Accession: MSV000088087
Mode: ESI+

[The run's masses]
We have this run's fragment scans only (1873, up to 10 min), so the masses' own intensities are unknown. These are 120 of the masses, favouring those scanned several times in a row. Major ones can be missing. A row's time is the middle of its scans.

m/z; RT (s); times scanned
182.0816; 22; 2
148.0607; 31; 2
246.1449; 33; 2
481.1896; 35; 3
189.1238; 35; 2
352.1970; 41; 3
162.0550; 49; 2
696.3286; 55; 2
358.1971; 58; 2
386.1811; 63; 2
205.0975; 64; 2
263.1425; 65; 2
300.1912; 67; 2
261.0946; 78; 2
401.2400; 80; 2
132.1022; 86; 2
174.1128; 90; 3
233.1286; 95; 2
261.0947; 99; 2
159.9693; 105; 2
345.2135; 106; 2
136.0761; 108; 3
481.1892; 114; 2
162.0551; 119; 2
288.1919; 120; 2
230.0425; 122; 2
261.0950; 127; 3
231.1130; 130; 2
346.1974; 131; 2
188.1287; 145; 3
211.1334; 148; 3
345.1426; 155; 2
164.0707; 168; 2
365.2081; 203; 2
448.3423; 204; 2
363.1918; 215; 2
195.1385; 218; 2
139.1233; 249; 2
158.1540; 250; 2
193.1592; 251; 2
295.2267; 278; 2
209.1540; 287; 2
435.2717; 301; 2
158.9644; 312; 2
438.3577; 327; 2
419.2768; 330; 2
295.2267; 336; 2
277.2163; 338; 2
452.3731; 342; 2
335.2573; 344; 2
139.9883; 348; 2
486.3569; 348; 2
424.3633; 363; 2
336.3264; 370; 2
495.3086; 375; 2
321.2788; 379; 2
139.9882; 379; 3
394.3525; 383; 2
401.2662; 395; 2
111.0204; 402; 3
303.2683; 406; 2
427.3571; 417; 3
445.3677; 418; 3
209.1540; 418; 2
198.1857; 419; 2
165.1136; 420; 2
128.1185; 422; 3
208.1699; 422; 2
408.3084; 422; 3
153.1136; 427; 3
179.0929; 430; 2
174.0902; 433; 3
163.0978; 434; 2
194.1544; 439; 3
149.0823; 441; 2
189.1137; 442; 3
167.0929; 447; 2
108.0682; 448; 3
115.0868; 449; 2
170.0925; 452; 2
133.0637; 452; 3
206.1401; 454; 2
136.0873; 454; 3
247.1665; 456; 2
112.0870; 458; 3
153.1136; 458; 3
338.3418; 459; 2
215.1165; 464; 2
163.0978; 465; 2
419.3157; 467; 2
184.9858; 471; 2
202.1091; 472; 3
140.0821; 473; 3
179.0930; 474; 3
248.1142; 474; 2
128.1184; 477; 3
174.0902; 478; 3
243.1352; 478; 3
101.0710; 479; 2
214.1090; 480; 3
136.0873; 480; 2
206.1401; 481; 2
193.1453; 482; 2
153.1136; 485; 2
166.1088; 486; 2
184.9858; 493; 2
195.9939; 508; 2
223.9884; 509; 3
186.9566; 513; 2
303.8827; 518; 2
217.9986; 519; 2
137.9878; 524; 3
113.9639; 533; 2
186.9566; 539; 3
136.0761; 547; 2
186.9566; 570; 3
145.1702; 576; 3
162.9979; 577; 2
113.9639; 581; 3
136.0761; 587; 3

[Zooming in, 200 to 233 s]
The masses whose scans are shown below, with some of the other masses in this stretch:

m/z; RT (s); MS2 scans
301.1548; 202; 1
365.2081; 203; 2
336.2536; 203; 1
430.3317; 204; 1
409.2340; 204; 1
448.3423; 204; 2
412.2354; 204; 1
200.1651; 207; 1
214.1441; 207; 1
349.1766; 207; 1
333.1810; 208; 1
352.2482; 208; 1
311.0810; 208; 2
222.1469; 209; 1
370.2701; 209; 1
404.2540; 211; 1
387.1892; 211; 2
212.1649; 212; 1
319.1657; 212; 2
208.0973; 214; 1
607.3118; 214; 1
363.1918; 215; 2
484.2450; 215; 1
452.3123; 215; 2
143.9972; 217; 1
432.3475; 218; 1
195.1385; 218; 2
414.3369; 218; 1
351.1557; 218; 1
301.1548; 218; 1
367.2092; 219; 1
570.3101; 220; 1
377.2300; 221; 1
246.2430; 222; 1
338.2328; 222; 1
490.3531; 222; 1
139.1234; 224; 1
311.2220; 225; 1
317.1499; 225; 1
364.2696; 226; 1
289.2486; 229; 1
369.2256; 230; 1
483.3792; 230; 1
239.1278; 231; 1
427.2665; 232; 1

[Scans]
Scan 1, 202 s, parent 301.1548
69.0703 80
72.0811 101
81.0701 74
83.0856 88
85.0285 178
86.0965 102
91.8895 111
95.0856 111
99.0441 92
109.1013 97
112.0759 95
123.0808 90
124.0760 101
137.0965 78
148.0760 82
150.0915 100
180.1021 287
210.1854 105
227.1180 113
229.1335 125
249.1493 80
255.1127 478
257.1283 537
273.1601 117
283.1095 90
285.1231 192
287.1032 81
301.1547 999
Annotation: Ion formula probably C17H21N2O3+.
Annotated peaks: 69.0703: C5H9+ | 72.0811: C4H10N+ | 81.0701: C6H9+ | 83.0856: C6H11+ | 85.0285: C4H5O2+ | 86.0965: C5H12N+ | 95.0856: C7H11+ | 99.0441: C5H7O2+ | 109.1013: C8H13+ | 112.0759: C6H10NO+ | 123.0808: C8H11O+ | 124.0760: C7H10NO+ | 137.0965: C9H13O+ | 148.0760: C9H10NO+ | 150.0915: C9H12NO+ | 180.1021: C10H14NO2+ | 227.1180: C14H15N2O+ | 229.1335: C14H17N2O+ | 255.1127: C15H15N2O2+ | 257.1283: C15H17N2O2+ | 273.1601: C16H21N2O2+ | 285.1231: C16H17N2O3+ | 301.1547: C17H21N2O3+ precursor

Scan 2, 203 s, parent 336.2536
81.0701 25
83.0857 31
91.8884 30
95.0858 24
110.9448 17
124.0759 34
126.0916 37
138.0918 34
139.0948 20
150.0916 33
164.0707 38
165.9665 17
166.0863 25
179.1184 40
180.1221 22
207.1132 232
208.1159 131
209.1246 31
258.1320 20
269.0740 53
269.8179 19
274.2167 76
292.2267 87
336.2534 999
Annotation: Ion formula probably C20H34NO3+.

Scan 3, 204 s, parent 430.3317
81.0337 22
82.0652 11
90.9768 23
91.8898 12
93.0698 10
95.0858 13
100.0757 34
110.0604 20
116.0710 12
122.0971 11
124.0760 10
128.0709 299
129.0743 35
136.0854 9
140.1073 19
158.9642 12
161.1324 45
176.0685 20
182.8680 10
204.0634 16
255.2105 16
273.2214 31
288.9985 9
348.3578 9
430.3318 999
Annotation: The ion is C27H44NO3+.
Annotated peaks: 81.0337: C5H5O+ | 95.0858: C7H11+ | 100.0757: C5H10NO+ | 110.0604: C6H8NO+ | 128.0709: C6H10NO2+ | 140.1073: C8H14NO+ | 161.1324: C12H17+ | 255.2105: C19H27+ | 273.2214: C19H29O+ | 430.3318: C27H44NO3+ precursor

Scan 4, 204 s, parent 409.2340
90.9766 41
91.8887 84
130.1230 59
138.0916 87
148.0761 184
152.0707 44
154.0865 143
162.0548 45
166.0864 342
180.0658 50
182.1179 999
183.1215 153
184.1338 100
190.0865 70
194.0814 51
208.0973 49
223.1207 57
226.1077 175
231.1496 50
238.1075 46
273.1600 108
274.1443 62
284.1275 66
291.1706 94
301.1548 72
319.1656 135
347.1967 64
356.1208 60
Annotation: Tentative formulas, best first: C21H33N2O6+ 0.10. By mass alone: 154.0865 C8H12NO2+, 138.0916 C8H12NO+, 130.1230 C7H16NO+.

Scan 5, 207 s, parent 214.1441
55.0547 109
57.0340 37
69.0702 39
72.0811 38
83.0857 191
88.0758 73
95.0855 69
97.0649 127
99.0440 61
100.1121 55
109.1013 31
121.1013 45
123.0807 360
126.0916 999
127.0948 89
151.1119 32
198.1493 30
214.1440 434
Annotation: The ion is C11H20NO3+.
Annotated peaks: 55.0547: C4H7+ | 83.0857: C6H11+ | 88.0758: C4H10NO+ | 95.0855: C7H11+ | 97.0649: C6H9O+ | 99.0440: C5H7O2+ | 100.1121: C6H14N+ | 121.1013: C9H13+ | 123.0807: C8H11O+ | 126.0916: C7H12NO+ | 214.1440: C11H20NO3+ precursor

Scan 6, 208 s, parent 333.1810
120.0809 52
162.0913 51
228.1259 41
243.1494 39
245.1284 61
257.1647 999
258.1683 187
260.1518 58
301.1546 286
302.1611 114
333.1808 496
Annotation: Likely formula C18H24N2O4 ([M+H]+, ion C18H25N2O4+).
Annotated peaks: 120.0809: C8H10N+ | 162.0913: C10H12NO+ | 245.1284: C14H17N2O2+ | 257.1647: C16H21N2O+ | 301.1546: C17H21N2O3+ | 333.1808: C18H25N2O4+ precursor

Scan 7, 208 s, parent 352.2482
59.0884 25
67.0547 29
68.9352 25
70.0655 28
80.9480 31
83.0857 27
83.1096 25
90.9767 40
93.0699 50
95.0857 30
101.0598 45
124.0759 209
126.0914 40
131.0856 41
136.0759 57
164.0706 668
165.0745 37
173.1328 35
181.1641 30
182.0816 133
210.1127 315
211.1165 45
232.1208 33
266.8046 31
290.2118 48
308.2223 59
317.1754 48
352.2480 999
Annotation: The ion is C20H34NO4+.
Annotated peaks: 67.0547: C5H7+ | 70.0655: C4H8N+ | 83.0857: C6H11+ | 93.0699: C7H9+ | 95.0857: C7H11+ | 101.0598: C5H9O2+ | 124.0759: C7H10NO+ | 126.0914: C7H12NO+ | 131.0856: C10H11+ | 136.0759: C8H10NO+ | 164.0706: C9H10NO2+ | 173.1328: C13H17+ | 182.0816: C9H12NO3+ | 210.1127: C11H16NO3+ | 290.2118: C18H28NO2+ | 308.2223: C18H30NO3+ | 352.2480: C20H34NO4+ precursor

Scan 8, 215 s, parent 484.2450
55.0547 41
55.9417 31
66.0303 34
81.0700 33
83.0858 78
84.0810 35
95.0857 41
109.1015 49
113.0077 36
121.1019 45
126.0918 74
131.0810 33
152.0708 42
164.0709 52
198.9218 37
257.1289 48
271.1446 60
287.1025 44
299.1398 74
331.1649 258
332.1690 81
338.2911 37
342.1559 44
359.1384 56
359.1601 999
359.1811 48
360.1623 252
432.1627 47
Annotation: The ion is C26H34N3O6+. Class: Tetrapyrroles and derivatives.
Annotated peaks: 55.0547: C4H7+ | 83.0858: C6H11+ | 95.0857: C7H11+ | 109.1015: C8H13+ | 121.1019: C9H13+ | 126.0918: C7H12NO+ | 152.0708: C8H10NO2+ | 164.0709: C9H10NO2+ | 257.1289: C15H17N2O2+ | 271.1446: C16H19N2O2+ | 287.1025: C15H15N2O4+ | 299.1398: C17H19N2O3+ | 331.1649: C18H23N2O4+ | 359.1601: C19H23N2O5+

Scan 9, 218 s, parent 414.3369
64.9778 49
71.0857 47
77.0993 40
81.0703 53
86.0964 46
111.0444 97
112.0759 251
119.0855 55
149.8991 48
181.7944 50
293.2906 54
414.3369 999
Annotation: The ion is C27H44NO2+. Class: Steroids and steroid derivatives.
Annotated peaks: 71.0857: C5H11+ | 81.0703: C6H9+ | 86.0964: C5H12N+ | 111.0444: C6H7O2+ | 112.0759: C6H10NO+ | 119.0855: C9H11+ | 414.3369: C27H44NO2+ precursor
Ranked candidates for C27H43NO2 [M+H]+: CC(C)CCC1OC2CC3C4CCC5=CC(=O)CC(N)C5(C)C4CCC3(C)C2C1C (0.19) | CC(C)CCCC(C)C1CCC2C3CC(=O)C4=CC(=NO)CCC4(C)C3CCC12C (0.14) | CC(C)CCCC(C)C1CCC2C3CC(=O)C4=CNC(=O)CCC4(C)C3CCC12C (0.08) | CC(CN1CCC(=O)CC1)C1CCC2C3CC=C4CC(O)CCC4(C)C3CCC12C (0.03) | CC(CN1CCCC(=O)C1)C1CCC2C3CC=C4CC(O)CCC4(C)C3CCC12C (0.03) | other (0.53)

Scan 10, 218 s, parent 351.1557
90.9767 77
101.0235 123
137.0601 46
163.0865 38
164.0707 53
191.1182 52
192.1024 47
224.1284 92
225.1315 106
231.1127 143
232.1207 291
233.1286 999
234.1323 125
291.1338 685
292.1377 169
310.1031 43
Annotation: Tentative formulas, best first: C17H23N2O6+ 0.33. Losses from the precursor: C2H4O2 to 291.1338. By mass alone: 101.0235 C4H5O3+.

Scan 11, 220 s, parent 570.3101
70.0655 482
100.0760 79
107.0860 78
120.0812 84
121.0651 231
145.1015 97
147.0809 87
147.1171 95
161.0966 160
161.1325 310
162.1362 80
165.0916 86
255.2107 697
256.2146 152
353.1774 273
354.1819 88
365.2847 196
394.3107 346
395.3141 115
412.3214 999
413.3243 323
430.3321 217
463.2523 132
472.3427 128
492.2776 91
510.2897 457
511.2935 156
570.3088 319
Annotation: Likely formula C29H47NO8S ([M+H]+, ion C29H48NO8S+). Class: Steroids and steroid derivatives.
Annotated peaks: 70.0655: C4H8N+ | 100.0760: C5H10NO+ | 107.0860: C8H11+ | 120.0812: C8H10N+ | 121.0651: C8H9O+ | 145.1015: C11H13+ | 147.0809: C10H11O+ | 147.1171: C11H15+ | 161.0966: C11H13O+ | 161.1325: C12H17+ | 165.0916: C10H13O2+ | 255.2107: C19H27+ | 353.1774: C19H29O4S+ | 365.2847: C26H37O+ | 394.3107: C27H40NO+ | 412.3214: C27H42NO2+ | 430.3321: C27H44NO3+ | 463.2523: C26H39O5S+ | 472.3427: C29H46NO4+ | 492.2776: C27H42NO5S+ | 510.2897: C27H44NO6S+ | 570.3088: C29H48NO8S+ precursor

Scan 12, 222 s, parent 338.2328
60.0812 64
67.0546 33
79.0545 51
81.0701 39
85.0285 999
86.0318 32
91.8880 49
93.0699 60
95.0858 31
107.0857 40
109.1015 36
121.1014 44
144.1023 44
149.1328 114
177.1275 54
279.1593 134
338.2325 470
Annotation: Level 3: CAR 12:3 | C19H31NO4 | [M+H]+.
Annotated peaks: 60.0812: C3H10N+ | 79.0545: C6H7+ | 85.0285: C4H5O2+ | 93.0699: C7H9+ | 107.0857: C8H11+ | 121.1014: C9H13+ | 144.1023: C7H14NO2+ | 149.1328: C11H17+ | 177.1275: C12H17O+ | 279.1593: C16H23O4+ | 338.2325: C19H32NO4+ precursor

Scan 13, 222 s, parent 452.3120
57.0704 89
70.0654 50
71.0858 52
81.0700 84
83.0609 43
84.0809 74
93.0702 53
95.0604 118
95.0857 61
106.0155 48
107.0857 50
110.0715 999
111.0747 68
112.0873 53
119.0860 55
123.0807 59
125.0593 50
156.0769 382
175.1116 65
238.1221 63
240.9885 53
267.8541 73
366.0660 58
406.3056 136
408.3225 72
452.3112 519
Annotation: Likely formula C24H41N3O5 ([M+H]+, ion C24H42N3O5+). Class: Carboxylic acids and derivatives.
Annotated peaks: 57.0704: C4H9+ | 70.0654: C4H8N+ | 71.0858: C5H11+ | 81.0700: C6H9+ | 83.0609: C4H7N2+ | 84.0809: C5H10N+ | 93.0702: C7H9+ | 95.0604: C5H7N2+ | 95.0857: C7H11+ | 107.0857: C8H11+ | 110.0715: C5H8N3+ | 112.0873: C5H10N3+ | 119.0860: C9H11+ | 123.0807: C8H11O+ | 125.0593: C7H9O2+ | 156.0769: C6H10N3O2+ | 175.1116: C12H15O+ | 238.1221: C16H16NO+ | 406.3056: C23H40N3O3+ | 408.3225: C23H42N3O3+ | 452.3112: C24H42N3O5+ precursor
Ranked candidates for C24H41N3O5 [M+H]+: O=C(O)CCCCCCCCCCCCCCCCC(=O)NC(Cc1cnc[nH]1)C(=O)O (in silico) (0.09) | O=C(CCCCCCCC1OC1CCCCCCCCO)NC(Cc1cnc[nH]1)C(=O)O (in silico) (0.05) | other (0.86)

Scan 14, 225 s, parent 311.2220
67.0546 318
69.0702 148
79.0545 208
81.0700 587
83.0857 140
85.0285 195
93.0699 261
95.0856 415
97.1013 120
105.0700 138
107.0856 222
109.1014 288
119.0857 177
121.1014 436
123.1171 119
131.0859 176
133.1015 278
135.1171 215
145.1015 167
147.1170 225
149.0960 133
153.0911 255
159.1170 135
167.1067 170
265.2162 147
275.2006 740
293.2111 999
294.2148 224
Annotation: The ion is C18H31O4+.
Annotated peaks: 67.0546: C5H7+ | 69.0702: C5H9+ | 79.0545: C6H7+ | 81.0700: C6H9+ | 83.0857: C6H11+ | 85.0285: C4H5O2+ | 93.0699: C7H9+ | 95.0856: C7H11+ | 97.1013: C7H13+ | 105.0700: C8H9+ | 107.0856: C8H11+ | 109.1014: C8H13+ | 119.0857: C9H11+ | 121.1014: C9H13+ | 123.1171: C9H15+ | 131.0859: C10H11+ | 133.1015: C10H13+ | 135.1171: C10H15+ | 145.1015: C11H13+ | 147.1170: C11H15+ | 149.0960: C10H13O+ | 153.0911: C9H13O2+ | 159.1170: C12H15+ | 167.1067: C10H15O2+ | 265.2162: C17H29O2+ | 275.2006: C18H27O2+ | 293.2111: C18H29O3+

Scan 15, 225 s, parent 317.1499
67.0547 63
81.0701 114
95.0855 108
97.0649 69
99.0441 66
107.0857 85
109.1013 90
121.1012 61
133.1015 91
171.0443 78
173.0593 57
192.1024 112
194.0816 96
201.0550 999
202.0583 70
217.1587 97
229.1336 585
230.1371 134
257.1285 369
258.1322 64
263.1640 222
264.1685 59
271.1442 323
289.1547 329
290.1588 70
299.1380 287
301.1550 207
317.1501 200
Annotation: Likely formula C17H20N2O4 ([M+H]+, ion C17H21N2O4+).
Annotated peaks: 67.0547: C5H7+ | 81.0701: C6H9+ | 95.0855: C7H11+ | 97.0649: C6H9O+ | 99.0441: C5H7O2+ | 107.0857: C8H11+ | 109.1013: C8H13+ | 121.1012: C9H13+ | 133.1015: C10H13+ | 171.0443: C11H7O2+ | 173.0593: C11H9O2+ | 192.1024: C11H14NO2+ | 194.0816: C10H12NO3+ | 201.0550: C12H9O3+ | 217.1587: C15H21O+ | 229.1336: C14H17N2O+ | 257.1285: C15H17N2O2+ | 271.1442: C16H19N2O2+ | 289.1547: C16H21N2O3+ | 317.1501: C17H21N2O4+ precursor

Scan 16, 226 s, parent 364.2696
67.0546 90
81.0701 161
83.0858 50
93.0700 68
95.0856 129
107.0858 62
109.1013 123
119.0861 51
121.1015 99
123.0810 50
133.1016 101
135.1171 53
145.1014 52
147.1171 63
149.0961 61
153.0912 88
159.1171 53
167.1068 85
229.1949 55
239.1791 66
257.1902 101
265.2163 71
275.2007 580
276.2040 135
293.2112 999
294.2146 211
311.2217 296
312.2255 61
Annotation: Likely formula C18H34O6 ([M+NH4]+, ion C18H38NO6+). Class: Fatty Acyls.
Annotated peaks: 67.0546: C5H7+ | 81.0701: C6H9+ | 83.0858: C6H11+ | 93.0700: C7H9+ | 95.0856: C7H11+ | 107.0858: C8H11+ | 109.1013: C8H13+ | 119.0861: C9H11+ | 121.1015: C9H13+ | 123.0810: C8H11O+ | 133.1016: C10H13+ | 135.1171: C10H15+ | 145.1014: C11H13+ | 147.1171: C11H15+ | 149.0961: C10H13O+ | 153.0912: C9H13O2+ | 159.1171: C12H15+ | 167.1068: C10H15O2+ | 229.1949: C17H25+ | 265.2163: C17H29O2+ | 275.2007: C18H27O2+ | 293.2112: C18H29O3+ | 311.2217: C18H31O4+
Ranked candidates for C18H34O6 [M+NH4]+: Phloionic acid, O=C(O)CCCCCCCC(O)C(O)CCCCCCCC(=O)O (0.46) | other (0.54)

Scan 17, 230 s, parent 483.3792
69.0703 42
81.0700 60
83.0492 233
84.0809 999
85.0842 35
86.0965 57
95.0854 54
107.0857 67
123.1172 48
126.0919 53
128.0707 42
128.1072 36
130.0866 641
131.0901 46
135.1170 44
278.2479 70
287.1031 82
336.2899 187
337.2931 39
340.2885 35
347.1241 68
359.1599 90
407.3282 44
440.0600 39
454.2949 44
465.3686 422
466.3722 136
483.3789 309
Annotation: Likely formula C27H50N2O5 ([M+H]+, ion C27H51N2O5+).
Annotated peaks: 69.0703: C5H9+ | 81.0700: C6H9+ | 83.0492: C5H7O+ | 84.0809: C5H10N+ | 86.0965: C5H12N+ | 95.0854: C7H11+ | 107.0857: C8H11+ | 123.1172: C9H15+ | 126.0919: C7H12NO+ | 128.0707: C6H10NO2+ | 130.0866: C6H12NO2+ | 135.1170: C10H15+ | 278.2479: C18H32NO+ | 336.2899: C21H38NO2+ | 407.3282: C24H43N2O3+ | 465.3686: C27H49N2O4+ | 483.3789: C27H51N2O5+ precursor

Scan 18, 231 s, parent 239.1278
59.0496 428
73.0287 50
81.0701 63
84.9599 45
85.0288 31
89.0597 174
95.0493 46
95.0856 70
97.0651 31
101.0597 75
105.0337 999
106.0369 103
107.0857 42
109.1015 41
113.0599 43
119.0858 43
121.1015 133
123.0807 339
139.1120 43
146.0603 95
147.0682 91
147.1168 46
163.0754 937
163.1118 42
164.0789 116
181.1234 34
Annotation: Likely formula C13H18O4 ([M+H]+, ion C13H19O4+).
Annotated peaks: 59.0496: C3H7O+ | 73.0287: C3H5O2+ | 81.0701: C6H9+ | 89.0597: C4H9O2+ | 95.0493: C6H7O+ | 95.0856: C7H11+ | 101.0597: C5H9O2+ | 105.0337: C7H5O+ | 107.0857: C8H11+ | 109.1015: C8H13+ | 113.0599: C6H9O2+ | 119.0858: C9H11+ | 121.1015: C9H13+ | 123.0807: C8H11O+ | 139.1120: C9H15O+ | 147.1168: C11H15+ | 163.0754: C10H11O2+ | 163.1118: C11H15O+
Ranked candidates for C13H18O4 [M+H]+: 2-[2-(2-methoxyethoxy)ethoxy]-1-phenylethanone, COCCOCCOCC(=O)c1ccccc1 (0.14) | 1-(2-hydroxypropoxy)propan-2-yl benzoate, CC(O)COCC(C)OC(=O)c1ccccc1 (0.09) | other (0.77)

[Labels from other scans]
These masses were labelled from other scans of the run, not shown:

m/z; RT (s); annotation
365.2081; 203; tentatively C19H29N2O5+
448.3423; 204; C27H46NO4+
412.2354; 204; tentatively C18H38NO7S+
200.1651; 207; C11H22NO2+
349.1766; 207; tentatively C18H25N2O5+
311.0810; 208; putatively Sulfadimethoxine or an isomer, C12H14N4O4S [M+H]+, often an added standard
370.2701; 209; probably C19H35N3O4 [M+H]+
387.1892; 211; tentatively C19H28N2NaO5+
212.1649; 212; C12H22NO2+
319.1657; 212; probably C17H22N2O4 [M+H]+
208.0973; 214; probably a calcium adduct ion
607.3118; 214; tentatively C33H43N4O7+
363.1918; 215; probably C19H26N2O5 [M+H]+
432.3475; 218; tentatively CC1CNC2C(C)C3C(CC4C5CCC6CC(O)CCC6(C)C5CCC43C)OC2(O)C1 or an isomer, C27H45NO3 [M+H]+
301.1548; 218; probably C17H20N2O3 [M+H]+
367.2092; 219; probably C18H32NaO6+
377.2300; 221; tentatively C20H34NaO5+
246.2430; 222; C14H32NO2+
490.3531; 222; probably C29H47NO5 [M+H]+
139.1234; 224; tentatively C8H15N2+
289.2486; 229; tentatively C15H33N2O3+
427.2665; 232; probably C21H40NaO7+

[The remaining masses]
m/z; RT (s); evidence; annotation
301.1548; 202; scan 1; tentatively C17H21N2O3+
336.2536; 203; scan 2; tentatively C20H34NO3+
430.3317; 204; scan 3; C27H44NO3+
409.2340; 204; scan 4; not assigned
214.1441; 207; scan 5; C11H20NO3+
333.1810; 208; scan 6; probably C18H24N2O4 [M+H]+
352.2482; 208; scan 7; C20H34NO4+
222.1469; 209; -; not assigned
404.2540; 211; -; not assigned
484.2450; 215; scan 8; C26H34N3O6+
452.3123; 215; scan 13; probably C24H41N3O5 [M+H]+
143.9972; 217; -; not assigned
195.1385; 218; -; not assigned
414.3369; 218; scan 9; C27H44NO2+
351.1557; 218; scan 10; not assigned
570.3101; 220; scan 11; probably C29H47NO8S [M+H]+
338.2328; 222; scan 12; CAR 12:3, C19H31NO4 [M+H]+
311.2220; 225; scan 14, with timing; probably [M+H-2H2O]+ of the molecule that gives 364.2696 (C18H34O6)
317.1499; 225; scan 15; probably C17H20N2O4 [M+H]+
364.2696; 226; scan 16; probably C18H34O6 [M+NH4]+
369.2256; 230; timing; probably [M+Na]+ of the molecule that gives 364.2696 (C18H34O6)
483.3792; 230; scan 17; probably C27H50N2O5 [M+H]+
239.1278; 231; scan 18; probably C13H18O4 [M+H]+

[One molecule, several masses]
- At 226 s, 3 masses probably come from one molecule, C18H34O6: 364.2696 [M+NH4]+, 369.2256 [M+Na]+ and 311.2220 [M+H-2H2O]+.